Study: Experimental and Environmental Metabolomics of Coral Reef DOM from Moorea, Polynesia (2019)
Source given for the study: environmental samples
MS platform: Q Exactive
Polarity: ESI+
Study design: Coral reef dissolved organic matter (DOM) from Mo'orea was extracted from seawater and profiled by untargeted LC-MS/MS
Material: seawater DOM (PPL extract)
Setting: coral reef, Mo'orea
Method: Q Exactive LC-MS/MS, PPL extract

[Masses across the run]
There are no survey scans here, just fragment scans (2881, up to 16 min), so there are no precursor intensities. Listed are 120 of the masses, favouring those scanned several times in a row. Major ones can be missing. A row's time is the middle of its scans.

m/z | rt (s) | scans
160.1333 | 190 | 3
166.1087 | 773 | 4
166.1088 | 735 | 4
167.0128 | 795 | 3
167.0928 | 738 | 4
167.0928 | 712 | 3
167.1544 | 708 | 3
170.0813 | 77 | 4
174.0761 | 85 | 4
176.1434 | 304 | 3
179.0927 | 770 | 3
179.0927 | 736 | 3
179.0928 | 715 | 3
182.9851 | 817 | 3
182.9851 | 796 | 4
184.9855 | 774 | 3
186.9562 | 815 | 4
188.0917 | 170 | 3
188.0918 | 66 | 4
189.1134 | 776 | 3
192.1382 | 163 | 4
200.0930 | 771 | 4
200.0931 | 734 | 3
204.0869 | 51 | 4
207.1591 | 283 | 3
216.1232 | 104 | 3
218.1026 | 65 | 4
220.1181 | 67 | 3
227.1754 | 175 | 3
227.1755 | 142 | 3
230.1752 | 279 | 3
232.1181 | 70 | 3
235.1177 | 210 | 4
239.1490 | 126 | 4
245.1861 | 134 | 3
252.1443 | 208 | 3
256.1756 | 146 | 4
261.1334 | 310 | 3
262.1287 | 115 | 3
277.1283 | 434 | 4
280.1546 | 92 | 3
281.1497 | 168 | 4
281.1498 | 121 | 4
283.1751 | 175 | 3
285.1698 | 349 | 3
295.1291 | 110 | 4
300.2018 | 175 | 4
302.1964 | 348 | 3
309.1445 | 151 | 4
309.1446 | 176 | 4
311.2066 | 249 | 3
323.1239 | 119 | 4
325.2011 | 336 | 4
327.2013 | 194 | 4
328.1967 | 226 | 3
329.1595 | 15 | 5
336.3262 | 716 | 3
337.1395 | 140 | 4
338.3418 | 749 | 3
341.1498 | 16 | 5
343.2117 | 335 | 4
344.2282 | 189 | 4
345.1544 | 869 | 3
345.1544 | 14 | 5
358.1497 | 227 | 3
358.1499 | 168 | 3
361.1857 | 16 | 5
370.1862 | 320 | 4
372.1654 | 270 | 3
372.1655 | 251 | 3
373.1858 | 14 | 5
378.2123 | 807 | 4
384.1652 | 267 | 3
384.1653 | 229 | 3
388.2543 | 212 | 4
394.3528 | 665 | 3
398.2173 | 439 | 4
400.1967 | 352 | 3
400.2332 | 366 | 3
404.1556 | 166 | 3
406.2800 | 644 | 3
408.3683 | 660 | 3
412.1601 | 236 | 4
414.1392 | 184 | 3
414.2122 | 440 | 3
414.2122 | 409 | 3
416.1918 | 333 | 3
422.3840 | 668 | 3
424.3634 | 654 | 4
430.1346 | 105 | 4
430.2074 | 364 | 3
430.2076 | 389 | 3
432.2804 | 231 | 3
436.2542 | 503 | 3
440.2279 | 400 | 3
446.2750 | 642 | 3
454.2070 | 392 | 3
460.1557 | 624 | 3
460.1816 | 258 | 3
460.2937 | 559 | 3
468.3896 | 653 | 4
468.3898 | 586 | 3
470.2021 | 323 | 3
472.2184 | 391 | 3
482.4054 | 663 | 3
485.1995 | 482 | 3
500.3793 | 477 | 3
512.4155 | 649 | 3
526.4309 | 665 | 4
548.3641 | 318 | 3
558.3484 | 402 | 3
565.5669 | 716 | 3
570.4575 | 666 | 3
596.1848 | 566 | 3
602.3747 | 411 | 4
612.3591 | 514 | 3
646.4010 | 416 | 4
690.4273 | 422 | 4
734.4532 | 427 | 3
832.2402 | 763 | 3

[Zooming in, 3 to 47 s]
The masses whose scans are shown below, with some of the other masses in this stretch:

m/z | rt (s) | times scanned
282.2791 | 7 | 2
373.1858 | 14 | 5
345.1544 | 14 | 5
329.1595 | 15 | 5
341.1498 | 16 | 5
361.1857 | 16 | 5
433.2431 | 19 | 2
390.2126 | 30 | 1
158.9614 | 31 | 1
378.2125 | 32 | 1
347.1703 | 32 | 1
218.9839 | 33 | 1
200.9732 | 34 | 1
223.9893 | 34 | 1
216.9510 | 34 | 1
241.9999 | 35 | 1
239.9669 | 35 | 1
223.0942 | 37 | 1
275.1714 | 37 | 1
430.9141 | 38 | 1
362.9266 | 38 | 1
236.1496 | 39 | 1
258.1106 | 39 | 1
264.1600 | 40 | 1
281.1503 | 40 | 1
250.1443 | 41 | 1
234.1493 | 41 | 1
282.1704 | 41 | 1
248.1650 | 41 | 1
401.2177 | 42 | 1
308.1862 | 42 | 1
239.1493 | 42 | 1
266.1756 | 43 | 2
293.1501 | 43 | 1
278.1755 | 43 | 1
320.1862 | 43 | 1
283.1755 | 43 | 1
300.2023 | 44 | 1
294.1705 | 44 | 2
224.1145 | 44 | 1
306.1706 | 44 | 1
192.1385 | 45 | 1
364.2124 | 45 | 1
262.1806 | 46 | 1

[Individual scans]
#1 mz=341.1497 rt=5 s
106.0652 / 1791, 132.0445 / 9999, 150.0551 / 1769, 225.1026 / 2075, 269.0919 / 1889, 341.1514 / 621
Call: Ion formula C19H21N2O4+; adduct and structure open.
Peak assignments: 341.1514 C19H21N2O4+ (precursor); 269.0919 C15H13N2O3+ (C4H8O lost); 225.1026 C14H13N2O+ (C5H8O3 lost); 150.0551 C8H8NO2+ (C11H13NO2 lost); 132.0445 C8H6NO+; 106.0652 C7H8N+

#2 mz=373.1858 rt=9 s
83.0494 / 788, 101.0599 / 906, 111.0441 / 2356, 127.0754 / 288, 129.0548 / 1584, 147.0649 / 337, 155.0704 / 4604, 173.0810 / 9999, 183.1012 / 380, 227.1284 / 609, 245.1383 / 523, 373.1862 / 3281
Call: Ion formula C18H29O8+; adduct and structure open.
Peak assignments: 373.1862 C18H29O8+ (precursor); 245.1383 C12H21O5+ (C6H8O3 lost); 227.1284 C12H19O4+ (C6H10O4 lost); 173.0810 C8H13O4+; 155.0704 C8H11O3+; 129.0548 C6H9O3+; 111.0441 C6H7O2+; 101.0599 C5H9O2+; 83.0494 C5H7O+

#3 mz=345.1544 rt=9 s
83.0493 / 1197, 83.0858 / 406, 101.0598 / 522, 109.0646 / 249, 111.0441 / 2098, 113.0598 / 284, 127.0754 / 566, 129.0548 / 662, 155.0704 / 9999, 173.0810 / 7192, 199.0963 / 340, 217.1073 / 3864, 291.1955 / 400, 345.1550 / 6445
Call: Ion formula C16H25O8+; adduct and structure open.
Peak assignments: 345.1550 C16H25O8+ (precursor); 217.1073 C10H17O5+ (C6H8O3 lost); 173.0810 C8H13O4+ (C8H12O4 lost); 155.0704 C8H11O3+ (C8H14O5 lost); 129.0548 C6H9O3+; 127.0754 C7H11O2+; 111.0441 C6H7O2+; 101.0598 C5H9O2+; 83.0858 C6H11+; 83.0493 C5H7O+

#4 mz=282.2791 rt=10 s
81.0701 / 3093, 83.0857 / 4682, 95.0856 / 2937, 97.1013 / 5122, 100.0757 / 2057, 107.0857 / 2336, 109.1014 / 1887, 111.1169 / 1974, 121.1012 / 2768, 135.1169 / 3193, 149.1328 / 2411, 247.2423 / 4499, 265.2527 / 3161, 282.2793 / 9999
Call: A weak lead: FA 18:1 amide, C18H35NO, [M+H]+.
Peak assignments: 282.2793 C18H36NO+ (precursor); 265.2527 C18H33O+ (NH3 lost); 247.2423 C18H31+ (H2O + NH3 lost); 149.1328 C11H17+; 135.1169 C10H15+; 121.1012 C9H13+; 111.1169 C8H15+ (C10H21NO lost); 109.1014 C8H13+ (C10H23NO lost); 107.0857 C8H11+; 100.0757 C5H10NO+ (C13H26 lost); 97.1013 C7H13+ (C11H23NO lost); 95.0856 C7H11+ (C11H25NO lost); 83.0857 C6H11+ (C12H25NO lost); 81.0701 C6H9+

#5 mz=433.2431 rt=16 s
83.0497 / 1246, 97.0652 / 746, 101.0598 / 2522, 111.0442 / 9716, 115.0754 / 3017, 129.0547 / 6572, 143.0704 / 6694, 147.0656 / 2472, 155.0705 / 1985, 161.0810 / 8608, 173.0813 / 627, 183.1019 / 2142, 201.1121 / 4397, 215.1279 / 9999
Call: Likely formula C21H36O9 ([M+H]+, ion C21H37O9+).
Peak assignments: 215.1279 C11H19O4+; 201.1121 C10H17O4+; 183.1019 C10H15O3+; 173.0813 C8H13O4+; 161.0810 C7H13O4+; 155.0705 C8H11O3+; 147.0656 C6H11O4+; 143.0704 C7H11O3+; 129.0547 C6H9O3+; 115.0754 C6H11O2+; 111.0442 C6H7O2+; 101.0598 C5H9O2+; 97.0652 C6H9O+; 83.0497 C5H7O+

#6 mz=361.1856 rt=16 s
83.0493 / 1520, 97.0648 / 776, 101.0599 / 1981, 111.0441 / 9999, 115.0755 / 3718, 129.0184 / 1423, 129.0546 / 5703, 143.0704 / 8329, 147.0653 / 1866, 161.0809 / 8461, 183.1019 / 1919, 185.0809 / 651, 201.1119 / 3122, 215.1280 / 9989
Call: Likely formula C17H28O8 ([M+H]+, ion C17H29O8+).
Peak assignments: 215.1280 C11H19O4+ (C6H10O4 lost); 201.1119 C10H17O4+ (C7H12O4 lost); 185.0809 C9H13O4+ (C8H16O4 lost); 183.1019 C10H15O3+ (C7H14O5 lost); 161.0809 C7H13O4+; 147.0653 C6H11O4+; 143.0704 C7H11O3+; 129.0546 C6H9O3+; 129.0184 C5H5O4+; 115.0755 C6H11O2+; 111.0441 C6H7O2+; 101.0599 C5H9O2+; 97.0648 C6H9O+; 83.0493 C5H7O+

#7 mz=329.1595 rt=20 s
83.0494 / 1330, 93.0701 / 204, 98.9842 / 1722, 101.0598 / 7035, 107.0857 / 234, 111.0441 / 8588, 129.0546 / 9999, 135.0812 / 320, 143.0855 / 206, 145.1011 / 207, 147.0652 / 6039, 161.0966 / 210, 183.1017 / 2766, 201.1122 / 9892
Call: Ion formula C16H25O7+; adduct and structure open.
Candidates for C16H26O8 [M+H-H2O]+, with the chance of each: 6-[4-(5-carboxypentanoyloxy)butoxy]-6-oxohexanoic acid, O=C(O)CCCCC(=O)OCCCCOC(=O)CCCCC(=O)O: 17%; 6-[3-(5-carboxypentanoyloxy)butoxy]-6-oxohexanoic acid, CC(CCOC(=O)CCCCC(=O)O)OC(=O)CCCCC(=O)O: 12%; CC(COC(=O)CCCCC(=O)O)COC(=O)CCCCC(=O)O: 12%; other: 59%
Peak assignments: 201.1122 C10H17O4+ (C6H8O3 lost); 183.1017 C10H15O3+ (C6H10O4 lost); 147.0652 C6H11O4+ (C10H14O3 lost); 129.0546 C6H9O3+; 111.0441 C6H7O2+; 101.0598 C5H9O2+; 83.0494 C5H7O+

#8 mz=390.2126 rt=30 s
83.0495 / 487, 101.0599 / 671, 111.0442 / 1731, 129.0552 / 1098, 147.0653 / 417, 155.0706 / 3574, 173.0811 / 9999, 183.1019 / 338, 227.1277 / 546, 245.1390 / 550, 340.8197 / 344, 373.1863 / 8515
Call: Likely formula C18H28O8 ([M+NH4]+, ion C18H32NO8+). Class: Carboxylic acids and derivatives.
Candidates for C18H28O8 [M+NH4]+, with the chance of each: O=C1CCCCC(=O)OCCOC(=O)CCCCC(=O)OCCCCO1 (in silico): 11%; other: 89%
Peak assignments: 373.1863 C18H29O8+ (NH3 lost); 245.1390 C12H21O5+ (C6H11NO3 lost); 227.1277 C12H19O4+ (C6H13NO4 lost); 173.0811 C8H13O4+; 155.0706 C8H11O3+; 147.0653 C6H11O4+; 129.0552 C6H9O3+; 111.0442 C6H7O2+; 101.0599 C5H9O2+; 83.0495 C5H7O+

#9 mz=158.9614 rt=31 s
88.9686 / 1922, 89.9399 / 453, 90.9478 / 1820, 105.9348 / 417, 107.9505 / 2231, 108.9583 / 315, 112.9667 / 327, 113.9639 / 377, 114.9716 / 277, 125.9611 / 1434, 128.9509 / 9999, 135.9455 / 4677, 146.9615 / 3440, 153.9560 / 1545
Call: Likely salt cluster ion.

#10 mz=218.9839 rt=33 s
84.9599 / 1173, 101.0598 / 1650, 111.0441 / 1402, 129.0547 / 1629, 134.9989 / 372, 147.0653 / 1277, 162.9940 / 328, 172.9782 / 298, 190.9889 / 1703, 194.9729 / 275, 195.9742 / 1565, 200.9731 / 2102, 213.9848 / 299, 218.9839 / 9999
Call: Likely inorganic or metal-containing ion. A better scan would help confirm this.

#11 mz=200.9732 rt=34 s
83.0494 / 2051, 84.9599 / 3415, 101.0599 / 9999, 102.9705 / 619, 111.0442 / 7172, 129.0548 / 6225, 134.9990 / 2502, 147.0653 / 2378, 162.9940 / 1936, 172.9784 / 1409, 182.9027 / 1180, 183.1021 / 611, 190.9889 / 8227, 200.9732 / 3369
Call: Reads as calcium adduct ion (CaC8H3NO3+).

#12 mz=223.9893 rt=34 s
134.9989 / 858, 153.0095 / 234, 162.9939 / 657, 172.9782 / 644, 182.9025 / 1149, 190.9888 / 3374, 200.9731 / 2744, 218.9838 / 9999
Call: Likely metal adduct ion.

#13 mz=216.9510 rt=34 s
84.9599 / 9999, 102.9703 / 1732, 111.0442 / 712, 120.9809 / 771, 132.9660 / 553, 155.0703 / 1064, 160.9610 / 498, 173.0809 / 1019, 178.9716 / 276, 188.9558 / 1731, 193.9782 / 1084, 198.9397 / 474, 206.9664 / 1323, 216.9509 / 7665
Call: Likely inorganic or metal-containing ion.

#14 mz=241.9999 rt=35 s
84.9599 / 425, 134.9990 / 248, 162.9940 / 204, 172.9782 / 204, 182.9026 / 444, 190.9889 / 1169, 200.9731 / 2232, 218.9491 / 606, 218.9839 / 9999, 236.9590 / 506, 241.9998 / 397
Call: Likely inorganic or metal-containing ion.

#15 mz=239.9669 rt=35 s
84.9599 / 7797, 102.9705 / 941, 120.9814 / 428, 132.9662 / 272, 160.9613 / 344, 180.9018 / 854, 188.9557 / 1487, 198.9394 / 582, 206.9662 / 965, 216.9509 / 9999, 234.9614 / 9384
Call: Likely inorganic or metal-containing ion.

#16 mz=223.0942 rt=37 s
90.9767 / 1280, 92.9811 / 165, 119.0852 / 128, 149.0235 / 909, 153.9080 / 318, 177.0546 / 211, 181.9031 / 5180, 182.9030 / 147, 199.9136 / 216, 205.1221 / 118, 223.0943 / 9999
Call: Ion formula C10H16NaO4+; adduct and structure open. This ion alone may not settle the call.

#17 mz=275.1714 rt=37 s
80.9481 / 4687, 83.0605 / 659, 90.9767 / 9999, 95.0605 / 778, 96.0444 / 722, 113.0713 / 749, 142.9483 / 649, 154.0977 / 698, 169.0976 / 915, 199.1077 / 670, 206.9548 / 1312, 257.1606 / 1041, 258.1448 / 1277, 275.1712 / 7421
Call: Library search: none. No confident formula. Losses from the precursor: NH3 to 258.1448, H2O to 257.1606. Fragments with one fitting formula: 169.0976 C8H13N2O2+, 154.0977 C7H12N3O+, 113.0713 C5H9N2O+, 96.0444 C5H6NO+, 95.0605 C5H7N2+, 83.0605 C4H7N2+.

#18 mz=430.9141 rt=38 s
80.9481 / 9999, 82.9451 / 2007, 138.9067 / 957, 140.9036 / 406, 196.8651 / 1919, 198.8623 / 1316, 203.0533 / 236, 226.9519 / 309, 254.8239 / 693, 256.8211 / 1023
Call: Likely salt cluster ion.

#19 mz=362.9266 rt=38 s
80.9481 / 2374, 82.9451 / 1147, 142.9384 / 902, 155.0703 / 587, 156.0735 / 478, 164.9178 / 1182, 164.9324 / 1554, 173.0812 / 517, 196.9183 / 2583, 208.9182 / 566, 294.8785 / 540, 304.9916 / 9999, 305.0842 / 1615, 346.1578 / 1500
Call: Likely salt cluster ion.

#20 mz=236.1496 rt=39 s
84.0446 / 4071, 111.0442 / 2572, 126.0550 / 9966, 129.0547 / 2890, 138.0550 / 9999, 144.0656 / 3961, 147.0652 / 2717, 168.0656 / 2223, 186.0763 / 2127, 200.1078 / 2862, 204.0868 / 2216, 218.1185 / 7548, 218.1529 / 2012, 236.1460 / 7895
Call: Ion formula C10H22NO5+; adduct and structure open. This ion alone may not settle the call.
Peak assignments: 147.0652 C6H11O4+ (C4H11NO lost); 138.0550 C7H8NO2+; 129.0547 C6H9O3+; 126.0550 C6H8NO2+; 111.0442 C6H7O2+; 84.0446 C4H6NO+

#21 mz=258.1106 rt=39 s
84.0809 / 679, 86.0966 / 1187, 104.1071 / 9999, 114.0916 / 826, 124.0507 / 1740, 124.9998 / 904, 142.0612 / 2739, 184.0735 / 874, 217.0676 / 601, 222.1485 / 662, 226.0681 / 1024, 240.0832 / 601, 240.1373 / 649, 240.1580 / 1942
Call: Ion formula C8H21NO6P+; adduct and structure open. Class: Glycerophospholipids. A better scan would help confirm this.
Peak assignments: 184.0735 C5H15NO4P+ (C3H6O2 lost); 124.9998 C2H6O4P+ (C6H15NO2 lost); 114.0916 C6H12NO+; 104.1071 C5H14NO+ (C3H7O5P lost); 86.0966 C5H12N+ (C3H9O6P lost); 84.0809 C5H10N+

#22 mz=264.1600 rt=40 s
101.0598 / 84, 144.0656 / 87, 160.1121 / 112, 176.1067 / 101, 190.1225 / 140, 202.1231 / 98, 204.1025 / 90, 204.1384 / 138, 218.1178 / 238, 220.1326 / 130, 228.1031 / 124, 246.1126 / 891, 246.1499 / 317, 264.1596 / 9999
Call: Ion formula C15H22NO3+; adduct and structure open.
Peak assignments: 264.1596 C15H22NO3+ (precursor); 246.1499 C15H20NO2+ (H2O lost); 220.1326 C13H18NO2+ (C2H4O lost); 218.1178 C13H16NO2+ (C2H6O lost); 204.1384 C13H18NO+ (C2H4O2 lost); 204.1025 C12H14NO2+ (C3H8O lost); 202.1231 C13H16NO+ (C2H6O2 lost); 190.1225 C12H16NO+ (C3H6O2 lost); 176.1067 C11H14NO+ (C4H8O2 lost); 160.1121 C11H14N+ (C4H8O3 lost); 144.0656 C6H10NO3+ (C9H12 lost); 101.0598 C5H9O2+ (C10H13NO lost)

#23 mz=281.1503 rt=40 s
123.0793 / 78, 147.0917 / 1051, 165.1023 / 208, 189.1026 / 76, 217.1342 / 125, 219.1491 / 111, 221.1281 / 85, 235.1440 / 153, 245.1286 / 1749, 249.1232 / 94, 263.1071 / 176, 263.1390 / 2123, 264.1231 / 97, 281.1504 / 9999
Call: Ion formula C14H21N2O4+; adduct and structure open.
Peak assignments: 281.1504 C14H21N2O4+ (precursor); 264.1231 C14H18NO4+ (NH3 lost); 263.1390 C14H19N2O3+ (H2O lost); 249.1232 C13H17N2O3+ (CH4O lost); 245.1286 C14H17N2O2+ (2 H2O lost); 235.1440 C13H19N2O2+ (CH2O2 lost); 219.1491 C13H19N2O+ (CH2O3 lost); 217.1342 C13H17N2O+ (CH2O2 + H2O lost); 165.1023 C9H13N2O+ (C5H8O3 lost); 147.0917 C9H11N2+ (C5H10O4 lost)

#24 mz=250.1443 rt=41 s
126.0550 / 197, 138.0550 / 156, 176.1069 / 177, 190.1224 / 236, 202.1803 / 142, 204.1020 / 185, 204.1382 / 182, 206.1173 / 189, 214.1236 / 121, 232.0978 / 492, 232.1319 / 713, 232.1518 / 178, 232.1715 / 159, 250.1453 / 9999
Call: Ion formula C14H20NO3+; adduct and structure open.
Peak assignments: 250.1453 C14H20NO3+ (precursor); 214.1236 C14H16NO+ (2 H2O lost); 206.1173 C12H16NO2+ (C2H4O lost); 204.1382 C13H18NO+ (CH2O2 lost); 204.1020 C12H14NO2+ (C2H6O lost); 190.1224 C12H16NO+ (C2H4O2 lost); 176.1069 C11H14NO+ (C3H6O2 lost); 138.0550 C7H8NO2+ (C7H12O lost); 126.0550 C6H8NO2+ (C8H12O lost)

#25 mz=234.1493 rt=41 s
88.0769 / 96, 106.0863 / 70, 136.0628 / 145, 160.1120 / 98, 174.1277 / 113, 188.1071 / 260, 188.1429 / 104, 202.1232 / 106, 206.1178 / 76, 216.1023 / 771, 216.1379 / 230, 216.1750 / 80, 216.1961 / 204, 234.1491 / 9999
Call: Ion formula C14H20NO2+; adduct and structure open.

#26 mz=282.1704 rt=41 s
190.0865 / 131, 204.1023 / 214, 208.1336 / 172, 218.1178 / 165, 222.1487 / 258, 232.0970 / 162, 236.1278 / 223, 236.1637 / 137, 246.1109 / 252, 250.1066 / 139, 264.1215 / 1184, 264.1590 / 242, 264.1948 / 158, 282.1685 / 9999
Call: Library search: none. No confident formula. Losses from the precursor: H2O to 264.1590, C2H6O to 236.1278, C2H4O2 to 222.1487.

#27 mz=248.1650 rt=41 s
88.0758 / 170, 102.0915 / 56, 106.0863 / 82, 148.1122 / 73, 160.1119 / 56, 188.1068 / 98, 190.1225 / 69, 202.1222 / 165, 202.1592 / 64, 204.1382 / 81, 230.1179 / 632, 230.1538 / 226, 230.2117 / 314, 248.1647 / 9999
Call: Tentative composition C15H22NO2+.
Peak assignments: 248.1647 C15H22NO2+ (precursor); 230.1538 C15H20NO+ (H2O lost); 204.1382 C13H18NO+ (C2H4O lost); 202.1592 C14H20N+ (CH2O2 lost); 202.1222 C13H16NO+ (C2H6O lost); 190.1225 C12H16NO+ (C3H6O lost); 188.1068 C12H14NO+ (C3H8O lost); 160.1119 C11H14N+ (C4H8O2 lost); 148.1122 C10H14N+ (C5H8O2 lost); 106.0863 C4H12NO2+ (C11H10 lost); 102.0915 C5H12NO+ (C10H10O lost); 88.0758 C4H10NO+ (C11H12O lost)

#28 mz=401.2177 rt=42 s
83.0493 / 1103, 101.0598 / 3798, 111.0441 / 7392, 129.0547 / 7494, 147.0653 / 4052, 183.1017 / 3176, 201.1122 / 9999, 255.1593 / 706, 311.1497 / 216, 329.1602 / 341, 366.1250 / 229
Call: Ion formula C20H33O8+; adduct and structure open. Class: Carboxylic acids and derivatives.
Peak assignments: 255.1593 C14H23O4+ (C6H10O4 lost); 201.1122 C10H17O4+; 183.1017 C10H15O3+; 147.0653 C6H11O4+; 129.0547 C6H9O3+; 111.0441 C6H7O2+; 101.0598 C5H9O2+; 83.0493 C5H7O+

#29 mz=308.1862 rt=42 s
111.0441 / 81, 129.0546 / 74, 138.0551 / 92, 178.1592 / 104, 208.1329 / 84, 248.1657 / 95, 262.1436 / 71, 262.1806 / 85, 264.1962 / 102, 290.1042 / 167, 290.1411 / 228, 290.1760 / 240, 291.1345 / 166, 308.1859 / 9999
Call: Tentative composition C17H26NO4+. A better scan would help confirm this.
Peak assignments: 308.1859 C17H26NO4+ (precursor); 290.1760 C17H24NO3+ (H2O lost); 264.1962 C16H26NO2+ (CO2 lost); 262.1806 C16H24NO2+ (CH2O2 lost); 262.1436 C15H20NO3+ (C2H6O lost); 248.1657 C15H22NO2+ (C2H4O2 lost); 208.1329 C12H18NO2+ (C5H8O2 lost); 178.1592 C12H20N+ (C5H6O4 lost); 138.0551 C7H8NO2+ (C10H18O2 lost); 129.0546 C6H9O3+ (C11H17NO lost); 111.0441 C6H7O2+ (C11H19NO2 lost)

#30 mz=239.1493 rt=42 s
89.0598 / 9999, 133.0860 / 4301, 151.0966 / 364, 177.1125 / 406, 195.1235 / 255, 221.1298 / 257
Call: Likely pentaethylene glycol, OCCOCCOCCOCCOCCO (C10H22O6, [M+H]+). Class: Organooxygen compounds.
Candidates for C10H22O6 [M+H]+, with the chance of each: pentaethylene glycol, OCCOCCOCCOCCOCCO: 90%; other: 10%
Peak assignments: 177.1125 C8H17O4+ (piece *CCOCCOCCOCCO); 133.0860 C6H13O3+ (piece *CCOCCOCCO); 89.0598 C4H9O2+ (piece *CCOCCO)

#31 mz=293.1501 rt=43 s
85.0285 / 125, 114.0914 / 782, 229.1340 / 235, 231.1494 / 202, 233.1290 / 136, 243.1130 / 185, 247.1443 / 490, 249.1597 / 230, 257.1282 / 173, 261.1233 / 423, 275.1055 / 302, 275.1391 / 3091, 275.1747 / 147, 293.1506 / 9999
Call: [M+H]+ of C15H20N2O4; best candidate, uncertain: Epiderstatin, CC1CC(C)C(O)=NC1=CC(=O)CC1CC(=O)N=C(O)C1.
Candidates for C15H20N2O4 [M+H]+, with the chance of each: Epiderstatin, CC1CC(C)C(O)=NC1=CC(=O)CC1CC(=O)N=C(O)C1: 52%; CC1(C)CC(=N)C(=C(O)CC2CC(=O)NC(=O)C2)C(=O)C1: 3%; other: 45%
Peak assignments: 293.1506 C15H21N2O4+ (precursor); 275.1391 C15H19N2O3+ (H2O lost); 261.1233 C14H17N2O3+ (CH4O lost); 257.1282 C15H17N2O2+ (2 H2O lost); 249.1597 C14H21N2O2+ (CO2 lost); 247.1443 C14H19N2O2+ (CH2O2 lost); 243.1130 C14H15N2O2+; 233.1290 C13H17N2O2+ (C2H4O2 lost); 231.1494 C14H19N2O+ (CH2O3 lost); 229.1340 C14H17N2O+ (CH2O2 + H2O lost); 114.0914 C6H12NO+ (C9H9NO3 lost); 85.0285 C4H5O2+

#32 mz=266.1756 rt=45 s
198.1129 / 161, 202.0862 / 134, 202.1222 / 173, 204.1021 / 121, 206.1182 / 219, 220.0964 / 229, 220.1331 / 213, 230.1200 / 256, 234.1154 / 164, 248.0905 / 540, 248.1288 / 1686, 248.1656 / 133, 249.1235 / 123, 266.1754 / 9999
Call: Ion formula C15H24NO3+; adduct and structure open. A better scan would help confirm this.

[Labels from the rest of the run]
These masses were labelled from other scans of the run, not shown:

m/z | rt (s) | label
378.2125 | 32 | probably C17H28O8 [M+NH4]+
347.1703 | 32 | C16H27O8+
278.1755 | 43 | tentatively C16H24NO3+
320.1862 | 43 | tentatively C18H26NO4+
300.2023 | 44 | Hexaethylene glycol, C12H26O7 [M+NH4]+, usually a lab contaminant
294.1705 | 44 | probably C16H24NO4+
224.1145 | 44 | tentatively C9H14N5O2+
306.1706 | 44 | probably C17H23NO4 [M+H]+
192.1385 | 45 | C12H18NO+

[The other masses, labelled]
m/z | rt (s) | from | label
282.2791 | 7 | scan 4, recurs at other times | tentatively FA 18:1 amide, C18H35NO [M+H]+, usually a lab contaminant (perhaps background, or a peak's tail)
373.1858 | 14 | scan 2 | C18H29O8+
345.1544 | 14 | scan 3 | C16H25O8+
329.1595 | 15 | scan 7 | C16H25O7+
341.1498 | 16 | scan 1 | C19H21N2O4+
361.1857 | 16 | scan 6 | probably C17H28O8 [M+H]+
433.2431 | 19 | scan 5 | probably C21H36O9 [M+H]+
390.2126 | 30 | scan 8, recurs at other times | probably C18H28O8 [M+NH4]+ (perhaps background, or a peak's tail)
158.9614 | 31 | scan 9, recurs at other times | probably a salt cluster ion (perhaps background, or a peak's tail)
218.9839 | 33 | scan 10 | probably an inorganic or metal-containing ion
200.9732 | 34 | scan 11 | probably a calcium adduct ion
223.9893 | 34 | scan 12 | probably a metal adduct ion
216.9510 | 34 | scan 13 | probably an inorganic or metal-containing ion
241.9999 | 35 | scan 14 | probably an inorganic or metal-containing ion
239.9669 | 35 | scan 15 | probably an inorganic or metal-containing ion
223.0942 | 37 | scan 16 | probably C10H16NaO4+
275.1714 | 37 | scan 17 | unknown
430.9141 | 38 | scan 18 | probably a salt cluster ion
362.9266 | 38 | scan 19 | probably a salt cluster ion
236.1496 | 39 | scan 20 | probably C10H22NO5+
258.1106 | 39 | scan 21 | probably C8H21NO6P+
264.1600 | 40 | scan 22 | C15H22NO3+
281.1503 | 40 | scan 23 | C14H21N2O4+
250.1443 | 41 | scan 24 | C14H20NO3+
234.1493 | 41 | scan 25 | probably C14H20NO2+
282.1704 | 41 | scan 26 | unknown
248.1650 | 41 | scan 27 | tentatively C15H22NO2+
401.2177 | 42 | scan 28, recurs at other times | C20H33O8+ (perhaps background, or a peak's tail)
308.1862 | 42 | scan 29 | tentatively C17H26NO4+
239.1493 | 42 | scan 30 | likely pentaethylene glycol, C10H22O6 [M+H]+, usually a lab contaminant
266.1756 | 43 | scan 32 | probably C15H24NO3+
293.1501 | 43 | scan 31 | tentatively Epiderstatin, C15H20N2O4 [M+H]+
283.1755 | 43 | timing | probably [M+H]+ of the molecule that gives 300.2023 (Hexaethylene glycol), usually a lab contaminant
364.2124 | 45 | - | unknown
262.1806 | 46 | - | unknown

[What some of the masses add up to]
- At 44 s, 2 masses probably come from one molecule, Hexaethylene glycol (C12H26O7), usually a lab contaminant: 300.2023 [M+NH4]+ and 283.1755 [M+H]+.